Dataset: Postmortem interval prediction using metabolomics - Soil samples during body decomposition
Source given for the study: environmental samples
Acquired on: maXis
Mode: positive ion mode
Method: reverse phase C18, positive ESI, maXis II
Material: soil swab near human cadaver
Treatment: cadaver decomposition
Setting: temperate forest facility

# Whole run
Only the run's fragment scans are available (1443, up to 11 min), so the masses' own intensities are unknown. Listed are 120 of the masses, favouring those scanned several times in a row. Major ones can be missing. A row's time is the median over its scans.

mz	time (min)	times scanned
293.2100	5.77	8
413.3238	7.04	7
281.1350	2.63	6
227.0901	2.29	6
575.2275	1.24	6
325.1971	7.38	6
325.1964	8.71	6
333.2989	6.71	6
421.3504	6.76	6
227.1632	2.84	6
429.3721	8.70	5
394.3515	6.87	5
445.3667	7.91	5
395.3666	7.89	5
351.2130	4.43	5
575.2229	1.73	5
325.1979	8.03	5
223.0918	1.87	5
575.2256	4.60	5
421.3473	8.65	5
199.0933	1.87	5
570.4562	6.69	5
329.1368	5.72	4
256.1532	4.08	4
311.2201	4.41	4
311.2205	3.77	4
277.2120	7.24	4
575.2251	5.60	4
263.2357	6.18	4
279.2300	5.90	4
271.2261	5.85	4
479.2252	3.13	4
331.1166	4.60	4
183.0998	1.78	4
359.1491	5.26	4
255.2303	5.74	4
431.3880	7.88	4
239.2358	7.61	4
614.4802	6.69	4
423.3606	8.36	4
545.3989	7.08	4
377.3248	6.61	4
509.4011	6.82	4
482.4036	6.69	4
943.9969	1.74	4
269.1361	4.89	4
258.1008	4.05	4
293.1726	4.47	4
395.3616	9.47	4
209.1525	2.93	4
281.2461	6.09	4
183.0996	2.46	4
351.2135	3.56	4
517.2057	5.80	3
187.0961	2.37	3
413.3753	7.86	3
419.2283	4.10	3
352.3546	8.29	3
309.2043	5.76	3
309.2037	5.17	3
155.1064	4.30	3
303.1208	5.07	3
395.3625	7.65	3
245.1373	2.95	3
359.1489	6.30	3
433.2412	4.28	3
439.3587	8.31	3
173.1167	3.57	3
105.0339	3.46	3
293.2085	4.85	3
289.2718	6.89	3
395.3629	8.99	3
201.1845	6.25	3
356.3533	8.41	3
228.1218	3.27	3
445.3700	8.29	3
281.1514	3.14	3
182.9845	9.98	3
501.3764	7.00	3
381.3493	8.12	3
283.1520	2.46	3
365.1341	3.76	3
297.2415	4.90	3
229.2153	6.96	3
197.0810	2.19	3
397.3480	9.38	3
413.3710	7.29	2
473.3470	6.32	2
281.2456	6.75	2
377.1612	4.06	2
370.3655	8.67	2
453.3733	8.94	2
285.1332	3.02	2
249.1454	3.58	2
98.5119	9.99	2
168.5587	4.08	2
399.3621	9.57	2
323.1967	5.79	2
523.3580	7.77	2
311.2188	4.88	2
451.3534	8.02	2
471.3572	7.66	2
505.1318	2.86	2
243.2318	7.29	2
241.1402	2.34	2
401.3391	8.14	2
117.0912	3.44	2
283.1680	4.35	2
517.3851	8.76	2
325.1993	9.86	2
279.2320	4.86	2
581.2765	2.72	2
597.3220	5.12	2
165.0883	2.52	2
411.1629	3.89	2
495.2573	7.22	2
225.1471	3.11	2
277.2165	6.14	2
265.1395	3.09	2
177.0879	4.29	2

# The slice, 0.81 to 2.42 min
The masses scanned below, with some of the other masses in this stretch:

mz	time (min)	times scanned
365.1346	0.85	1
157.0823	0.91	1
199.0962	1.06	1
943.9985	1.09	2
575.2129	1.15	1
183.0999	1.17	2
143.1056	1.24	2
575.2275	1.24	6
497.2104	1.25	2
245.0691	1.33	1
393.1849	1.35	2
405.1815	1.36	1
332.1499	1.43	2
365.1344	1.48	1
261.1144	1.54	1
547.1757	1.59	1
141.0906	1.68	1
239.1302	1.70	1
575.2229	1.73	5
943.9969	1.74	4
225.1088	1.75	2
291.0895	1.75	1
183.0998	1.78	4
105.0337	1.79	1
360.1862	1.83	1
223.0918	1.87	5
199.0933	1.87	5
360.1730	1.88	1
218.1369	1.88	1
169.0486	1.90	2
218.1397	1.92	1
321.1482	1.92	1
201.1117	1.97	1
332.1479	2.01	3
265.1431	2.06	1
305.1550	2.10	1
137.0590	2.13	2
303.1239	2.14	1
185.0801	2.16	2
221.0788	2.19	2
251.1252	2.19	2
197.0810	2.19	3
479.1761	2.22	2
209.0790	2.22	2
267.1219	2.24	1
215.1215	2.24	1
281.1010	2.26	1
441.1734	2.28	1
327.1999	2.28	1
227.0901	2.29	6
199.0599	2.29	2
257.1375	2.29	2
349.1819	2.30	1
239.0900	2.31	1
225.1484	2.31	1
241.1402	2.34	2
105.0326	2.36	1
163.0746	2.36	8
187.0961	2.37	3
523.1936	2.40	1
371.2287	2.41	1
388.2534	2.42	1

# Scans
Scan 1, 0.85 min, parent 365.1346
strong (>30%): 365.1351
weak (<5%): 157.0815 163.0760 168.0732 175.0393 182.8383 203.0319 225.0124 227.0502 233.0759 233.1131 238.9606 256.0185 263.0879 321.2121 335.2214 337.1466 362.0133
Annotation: Tentative composition C20H22NaO5+. Another ion of the same compound would help confirm this.

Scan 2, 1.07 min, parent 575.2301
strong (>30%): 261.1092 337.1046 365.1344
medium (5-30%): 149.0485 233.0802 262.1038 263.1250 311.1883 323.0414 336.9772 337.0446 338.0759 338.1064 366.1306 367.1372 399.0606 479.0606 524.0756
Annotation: Tentative composition C31H36NaO9+. A better scan would help confirm this. Estimated probability 0.66.
Peak assignments: 323.0414: C14H11O9+; 311.1883: C17H27O5+

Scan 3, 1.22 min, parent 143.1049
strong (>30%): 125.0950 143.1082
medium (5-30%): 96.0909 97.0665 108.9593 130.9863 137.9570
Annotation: Tentative composition C8H15O2+. Estimated probability 0.67.
Ranked candidates for C8H14O2 [M+H]+: 43% ethyl 2-hexenoate, CCCC=CC(=O)OCC; 57% none of these
Peak assignments: 143.1082: precursor; 125.0950: C8H13O+ loss of H2O; 97.0665: C6H9O+ loss of C2H6O

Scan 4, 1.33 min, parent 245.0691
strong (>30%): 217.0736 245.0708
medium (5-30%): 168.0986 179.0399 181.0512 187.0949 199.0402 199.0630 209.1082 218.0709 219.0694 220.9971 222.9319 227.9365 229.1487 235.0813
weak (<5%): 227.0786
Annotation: Precursor loses CO to 217.0736, CH2O2 to 199.0630. Ranked ion formulas (unconfirmed): C16H9N2O+, score 0.24; C8H13N4O3S+, score 0.10. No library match.

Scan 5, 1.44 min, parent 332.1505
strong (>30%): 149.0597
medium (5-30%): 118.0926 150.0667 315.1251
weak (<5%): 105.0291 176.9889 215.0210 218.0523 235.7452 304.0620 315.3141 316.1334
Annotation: Diethylene glycol dibenzoate, O=C(OCCOCCOC(=O)c1ccccc1)c1ccccc1; C18H18O5, [M+NH4]+. No standard was run. Estimated probability 0.95. Likely class: Benzene and substituted derivatives.
Ranked candidates for C18H18O5 [M+NH4]+: 95% Diethylene glycol dibenzoate, O=C(OCCOCCOC(=O)c1ccccc1)c1ccccc1; 5% none of these
Peak assignments: 315.1251: C18H19O5+ loss of NH3; 149.0597: C9H9O2+

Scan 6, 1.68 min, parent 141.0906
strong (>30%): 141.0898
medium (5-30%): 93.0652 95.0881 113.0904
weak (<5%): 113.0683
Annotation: Likely formula C8H12O2 ([M+H]+, ion C8H13O2+).

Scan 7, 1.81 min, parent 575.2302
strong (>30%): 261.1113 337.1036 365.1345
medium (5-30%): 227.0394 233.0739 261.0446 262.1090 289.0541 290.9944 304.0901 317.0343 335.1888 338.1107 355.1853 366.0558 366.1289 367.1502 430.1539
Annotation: Tentative composition C31H36NaO9+. A better scan would help confirm this. Estimated probability 0.72.
Peak assignments: 355.1853: C20H28NaO4+; 335.1888: C19H27O5+; 227.0394: C6H11O9+

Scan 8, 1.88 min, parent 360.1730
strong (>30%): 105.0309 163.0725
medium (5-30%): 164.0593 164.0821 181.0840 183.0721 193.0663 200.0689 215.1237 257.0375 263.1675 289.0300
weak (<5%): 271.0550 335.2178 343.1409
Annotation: Ranked ion formulas (unconfirmed): C19H26N3O2S+, score 0.13. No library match.

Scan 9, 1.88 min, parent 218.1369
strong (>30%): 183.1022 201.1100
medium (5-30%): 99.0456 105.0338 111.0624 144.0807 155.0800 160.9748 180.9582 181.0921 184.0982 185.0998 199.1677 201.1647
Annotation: Ion formula C10H20NO4+; adduct and structure open. Estimated probability 0.97.
Peak assignments: 201.1100: C10H17O4+ loss of NH3; 184.0982: C9H14NO3+; 183.1022: C10H15O3+ loss of H2O + NH3; 105.0338: C7H5O+; 99.0456: C5H7O2+

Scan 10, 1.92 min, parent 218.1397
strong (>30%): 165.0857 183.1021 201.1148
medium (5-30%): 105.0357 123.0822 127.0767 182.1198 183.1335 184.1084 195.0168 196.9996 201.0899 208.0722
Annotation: Ion formula C10H20NO4+; adduct and structure open. A better scan would help confirm this.

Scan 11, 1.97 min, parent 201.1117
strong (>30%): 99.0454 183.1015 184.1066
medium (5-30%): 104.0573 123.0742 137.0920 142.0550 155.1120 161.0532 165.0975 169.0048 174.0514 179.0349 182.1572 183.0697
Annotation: Tentative composition C10H17O4+.

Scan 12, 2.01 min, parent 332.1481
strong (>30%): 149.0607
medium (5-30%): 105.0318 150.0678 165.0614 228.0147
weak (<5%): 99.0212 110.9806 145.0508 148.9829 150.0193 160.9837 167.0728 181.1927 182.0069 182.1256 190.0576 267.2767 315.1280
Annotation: Diethylene glycol dibenzoate, O=C(OCCOCCOC(=O)c1ccccc1)c1ccccc1; C18H18O5, [M+NH4]+. No standard was run. Estimated probability 0.92. Likely class: Benzene and substituted derivatives.
Ranked candidates for C18H18O5 [M+NH4]+: 92% Diethylene glycol dibenzoate, O=C(OCCOCCOC(=O)c1ccccc1)c1ccccc1; 8% none of these
Peak assignments: 150.0193: C7H4NO3+; 149.0607: C9H9O2+; 105.0318: C7H5O+ benzoyl

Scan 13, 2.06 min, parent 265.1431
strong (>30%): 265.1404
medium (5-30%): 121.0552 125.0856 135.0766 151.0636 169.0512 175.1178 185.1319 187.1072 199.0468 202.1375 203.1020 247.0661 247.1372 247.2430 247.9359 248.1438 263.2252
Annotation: Tentative composition C15H21O4+.

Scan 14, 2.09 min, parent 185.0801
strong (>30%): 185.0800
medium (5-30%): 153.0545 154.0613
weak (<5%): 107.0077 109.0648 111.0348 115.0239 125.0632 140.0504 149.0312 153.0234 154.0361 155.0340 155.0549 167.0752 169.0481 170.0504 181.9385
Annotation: Likely formula C9H12O4 ([M+H]+, ion C9H13O4+). Estimated probability 0.90.
Ranked candidates for C9H12O4 [M+H]+: 10% 3,4,5-Trimethoxyphenol, COc1cc(O)cc(OC)c1OC; 6% 2,4,5-trimethoxyphenol, COc1cc(OC)c(OC)cc1O; 4% 2,4,6-Trimethoxyphenol, COc1cc(OC)c(O)c(OC)c1; 80% none of these
Peak assignments: 185.0800: precursor; 169.0481: C8H9O4+ loss of CH4; 155.0340: C7H7O4+ loss of C2H6; 153.0545: C8H9O3+ loss of CH4O; 109.0648: C7H9O+ loss of C2H4O3

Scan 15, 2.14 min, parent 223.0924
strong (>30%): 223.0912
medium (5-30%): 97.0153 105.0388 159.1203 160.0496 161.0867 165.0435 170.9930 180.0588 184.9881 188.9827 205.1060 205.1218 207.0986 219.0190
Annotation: Tentative composition C10H16NaO4+. Another ion of the same compound would help confirm this.

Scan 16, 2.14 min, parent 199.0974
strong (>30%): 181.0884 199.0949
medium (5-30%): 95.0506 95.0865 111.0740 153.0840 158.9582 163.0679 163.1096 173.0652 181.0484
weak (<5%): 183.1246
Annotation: Ion formula C10H15O4+; adduct and structure open. A better scan would help confirm this.

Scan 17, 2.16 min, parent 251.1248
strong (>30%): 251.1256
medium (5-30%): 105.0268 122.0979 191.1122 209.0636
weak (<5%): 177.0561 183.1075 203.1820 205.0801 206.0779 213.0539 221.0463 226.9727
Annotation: Tentative composition C12H20NaO4+. Another ion of the same compound would help confirm this.

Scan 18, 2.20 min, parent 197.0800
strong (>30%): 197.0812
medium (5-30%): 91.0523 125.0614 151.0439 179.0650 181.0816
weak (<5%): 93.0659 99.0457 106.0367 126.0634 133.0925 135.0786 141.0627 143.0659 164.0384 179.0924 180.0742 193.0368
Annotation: Ion formula C10H13O4+; adduct and structure open. A better scan would help confirm this.

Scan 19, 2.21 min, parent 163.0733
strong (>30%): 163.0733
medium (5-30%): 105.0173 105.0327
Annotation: Ion formula C10H11O2+; adduct and structure open. Estimated probability 0.98.
Peak assignments: 105.0327: C7H5O+ loss of C3H6O

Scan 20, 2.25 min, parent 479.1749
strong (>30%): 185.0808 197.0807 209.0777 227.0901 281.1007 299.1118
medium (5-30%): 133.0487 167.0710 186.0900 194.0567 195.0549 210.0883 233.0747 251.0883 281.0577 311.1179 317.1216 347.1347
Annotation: [M+H]+ of C20H30O13; probably Kelampayoside A, COc1cc(OC2OC(COC3OCC(O)(CO)C3O)C(O)C(O)C2O)cc(OC)c1OC or a near isomer. Estimated probability 0.85. Likely class: Organooxygen compounds.
Ranked candidates for C20H30O13 [M+H]+: 23% Kelampayoside A, COc1cc(OC2OC(COC3OCC(O)(CO)C3O)C(O)C(O)C2O)cc(OC)c1OC; 3% COc1cc(OC2OC(COC3OCC(O)C(O)C3O)C(O)C(O)C2O)cc(OC)c1OC; 74% none of these
Peak assignments: 347.1347: C15H23O9+; 317.1216: C14H21O8+; 299.1118: C14H19O7+; 281.1007: C14H17O6+; 227.0901: C11H15O5+; 197.0807: C10H13O4+; 185.0808: C9H13O4+; 167.0710: C9H11O3+; 133.0487: C5H9O4+

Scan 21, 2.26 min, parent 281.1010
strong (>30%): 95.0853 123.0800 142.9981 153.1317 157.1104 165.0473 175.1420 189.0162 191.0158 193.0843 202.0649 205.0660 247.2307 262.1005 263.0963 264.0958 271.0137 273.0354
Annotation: Ion formula C14H17O6+; adduct and structure open. Possibly formed in the source. Much of the strong signal is not assigned to this ion.

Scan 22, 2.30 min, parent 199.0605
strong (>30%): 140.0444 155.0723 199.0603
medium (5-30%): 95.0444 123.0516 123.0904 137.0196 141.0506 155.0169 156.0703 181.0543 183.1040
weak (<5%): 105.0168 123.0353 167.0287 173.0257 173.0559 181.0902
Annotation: Likely formula C9H10O5 ([M+H]+, ion C9H11O5+).

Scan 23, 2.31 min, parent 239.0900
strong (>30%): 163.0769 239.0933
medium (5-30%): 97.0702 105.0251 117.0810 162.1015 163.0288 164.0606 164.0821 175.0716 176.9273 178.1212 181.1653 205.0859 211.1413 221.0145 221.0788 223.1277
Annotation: Precursor loses H2O to 221.0788. Ranked ion formulas (unconfirmed): C12H15O5+, score 0.61. If right, neutral C12H14O5, [M+H]+. If C12H15O5+: fragments: 221.0788 C12H13O4+, 163.0769 C10H11O2+. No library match.

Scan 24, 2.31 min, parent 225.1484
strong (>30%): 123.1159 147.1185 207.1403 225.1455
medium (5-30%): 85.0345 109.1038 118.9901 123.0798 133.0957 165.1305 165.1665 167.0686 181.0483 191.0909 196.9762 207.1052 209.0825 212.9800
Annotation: Tentative composition C13H21O3+.

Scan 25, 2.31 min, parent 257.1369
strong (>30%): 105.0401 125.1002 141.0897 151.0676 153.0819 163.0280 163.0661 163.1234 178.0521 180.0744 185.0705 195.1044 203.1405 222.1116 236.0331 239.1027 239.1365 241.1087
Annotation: Tentative composition C13H21O5+. A better scan would help confirm this. Much of the strong signal is not assigned to this ion.

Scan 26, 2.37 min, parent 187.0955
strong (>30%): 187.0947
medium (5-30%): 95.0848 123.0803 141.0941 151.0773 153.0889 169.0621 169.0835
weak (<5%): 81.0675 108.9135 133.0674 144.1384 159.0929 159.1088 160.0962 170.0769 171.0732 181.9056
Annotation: Ion formula C9H15O4+; adduct and structure open. A better scan would help confirm this.

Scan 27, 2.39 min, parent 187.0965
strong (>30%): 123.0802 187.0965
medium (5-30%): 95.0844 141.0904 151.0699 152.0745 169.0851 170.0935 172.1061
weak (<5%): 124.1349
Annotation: Likely formula C9H14O4 ([M+H]+, ion C9H15O4+). Estimated probability 0.94.
Ranked candidates for C9H14O4 [M+H]+: 6% 3-(7-oxooxepan-2-yl)propanoic acid, O=C(O)CCC1CCCCC(=O)O1; 94% none of these
Peak assignments: 187.0965: precursor; 169.0851: C9H13O3+ loss of H2O; 141.0904: C8H13O2+ loss of CH2O2; 123.0802: C8H11O+ loss of CH2O2 + H2O; 95.0844: C7H11+ loss of C2H4O4

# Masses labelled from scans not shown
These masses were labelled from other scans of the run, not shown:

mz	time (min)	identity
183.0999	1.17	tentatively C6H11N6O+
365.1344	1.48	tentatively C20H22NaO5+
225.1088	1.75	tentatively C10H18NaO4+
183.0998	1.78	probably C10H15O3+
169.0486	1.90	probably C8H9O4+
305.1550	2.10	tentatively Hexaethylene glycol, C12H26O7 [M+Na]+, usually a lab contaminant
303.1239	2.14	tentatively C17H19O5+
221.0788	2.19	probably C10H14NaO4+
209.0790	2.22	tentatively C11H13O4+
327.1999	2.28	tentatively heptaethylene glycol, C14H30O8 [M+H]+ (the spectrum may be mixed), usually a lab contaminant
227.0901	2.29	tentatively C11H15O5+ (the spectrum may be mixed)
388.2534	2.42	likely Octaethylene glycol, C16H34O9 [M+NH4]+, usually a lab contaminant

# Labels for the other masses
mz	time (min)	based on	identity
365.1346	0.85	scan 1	tentatively C20H22NaO5+
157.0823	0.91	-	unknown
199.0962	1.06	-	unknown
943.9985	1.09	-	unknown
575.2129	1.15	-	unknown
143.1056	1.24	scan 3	tentatively C8H15O2+
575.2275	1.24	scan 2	tentatively C31H36NaO9+
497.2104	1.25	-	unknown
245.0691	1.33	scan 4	unknown
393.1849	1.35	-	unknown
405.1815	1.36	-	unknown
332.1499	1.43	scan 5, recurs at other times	Diethylene glycol dibenzoate, C18H18O5 [M+NH4]+, usually a lab contaminant (perhaps background, or a peak's tail)
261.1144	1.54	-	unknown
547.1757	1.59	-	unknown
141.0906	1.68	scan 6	probably C8H12O2 [M+H]+
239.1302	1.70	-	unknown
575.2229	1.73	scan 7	tentatively C31H36NaO9+
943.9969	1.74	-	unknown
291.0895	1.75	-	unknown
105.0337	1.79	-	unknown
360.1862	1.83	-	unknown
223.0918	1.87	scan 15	tentatively C10H16NaO4+
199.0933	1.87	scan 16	probably C10H15O4+
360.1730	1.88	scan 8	unknown
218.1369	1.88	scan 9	C10H20NO4+
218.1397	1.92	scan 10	probably C10H20NO4+
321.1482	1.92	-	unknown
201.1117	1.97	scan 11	tentatively C10H17O4+
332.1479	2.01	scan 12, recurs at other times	Diethylene glycol dibenzoate, C18H18O5 [M+NH4]+, usually a lab contaminant (perhaps background, or a peak's tail)
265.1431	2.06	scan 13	tentatively C15H21O4+
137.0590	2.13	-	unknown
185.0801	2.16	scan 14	probably C9H12O4 [M+H]+
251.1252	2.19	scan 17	tentatively C12H20NaO4+
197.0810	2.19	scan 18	probably C10H13O4+
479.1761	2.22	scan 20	likely Kelampayoside A or an isomer, C20H30O13 [M+H]+
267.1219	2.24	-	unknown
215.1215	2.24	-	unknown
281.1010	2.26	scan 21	probably C14H17O6+ (the spectrum may be mixed)
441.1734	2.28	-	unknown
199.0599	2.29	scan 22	probably C9H10O5 [M+H]+
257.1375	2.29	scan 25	tentatively C13H21O5+ (the spectrum may be mixed)
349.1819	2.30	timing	probably [M+Na]+ of the molecule that gives 327.1999 (tentatively heptaethylene glycol), usually a lab contaminant
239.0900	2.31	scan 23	unknown
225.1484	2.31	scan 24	tentatively C13H21O3+
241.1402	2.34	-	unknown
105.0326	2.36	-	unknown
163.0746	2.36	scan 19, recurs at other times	C10H11O2+ (perhaps background, or a peak's tail)
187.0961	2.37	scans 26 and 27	probably C9H14O4 [M+H]+
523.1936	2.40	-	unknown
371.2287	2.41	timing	probably [M+H]+ of the molecule that gives 388.2534 (likely Octaethylene glycol), usually a lab contaminant

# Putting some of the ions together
- At 2.28 min, 2 masses probably come from one molecule, tentatively heptaethylene glycol (C14H30O8), usually a lab contaminant: 327.1999 [M+H]+ and 349.1819 [M+Na]+.
- At 2.42 min, 2 masses probably come from one molecule, likely Octaethylene glycol (C16H34O9), usually a lab contaminant: 388.2534 [M+NH4]+ and 371.2287 [M+H]+.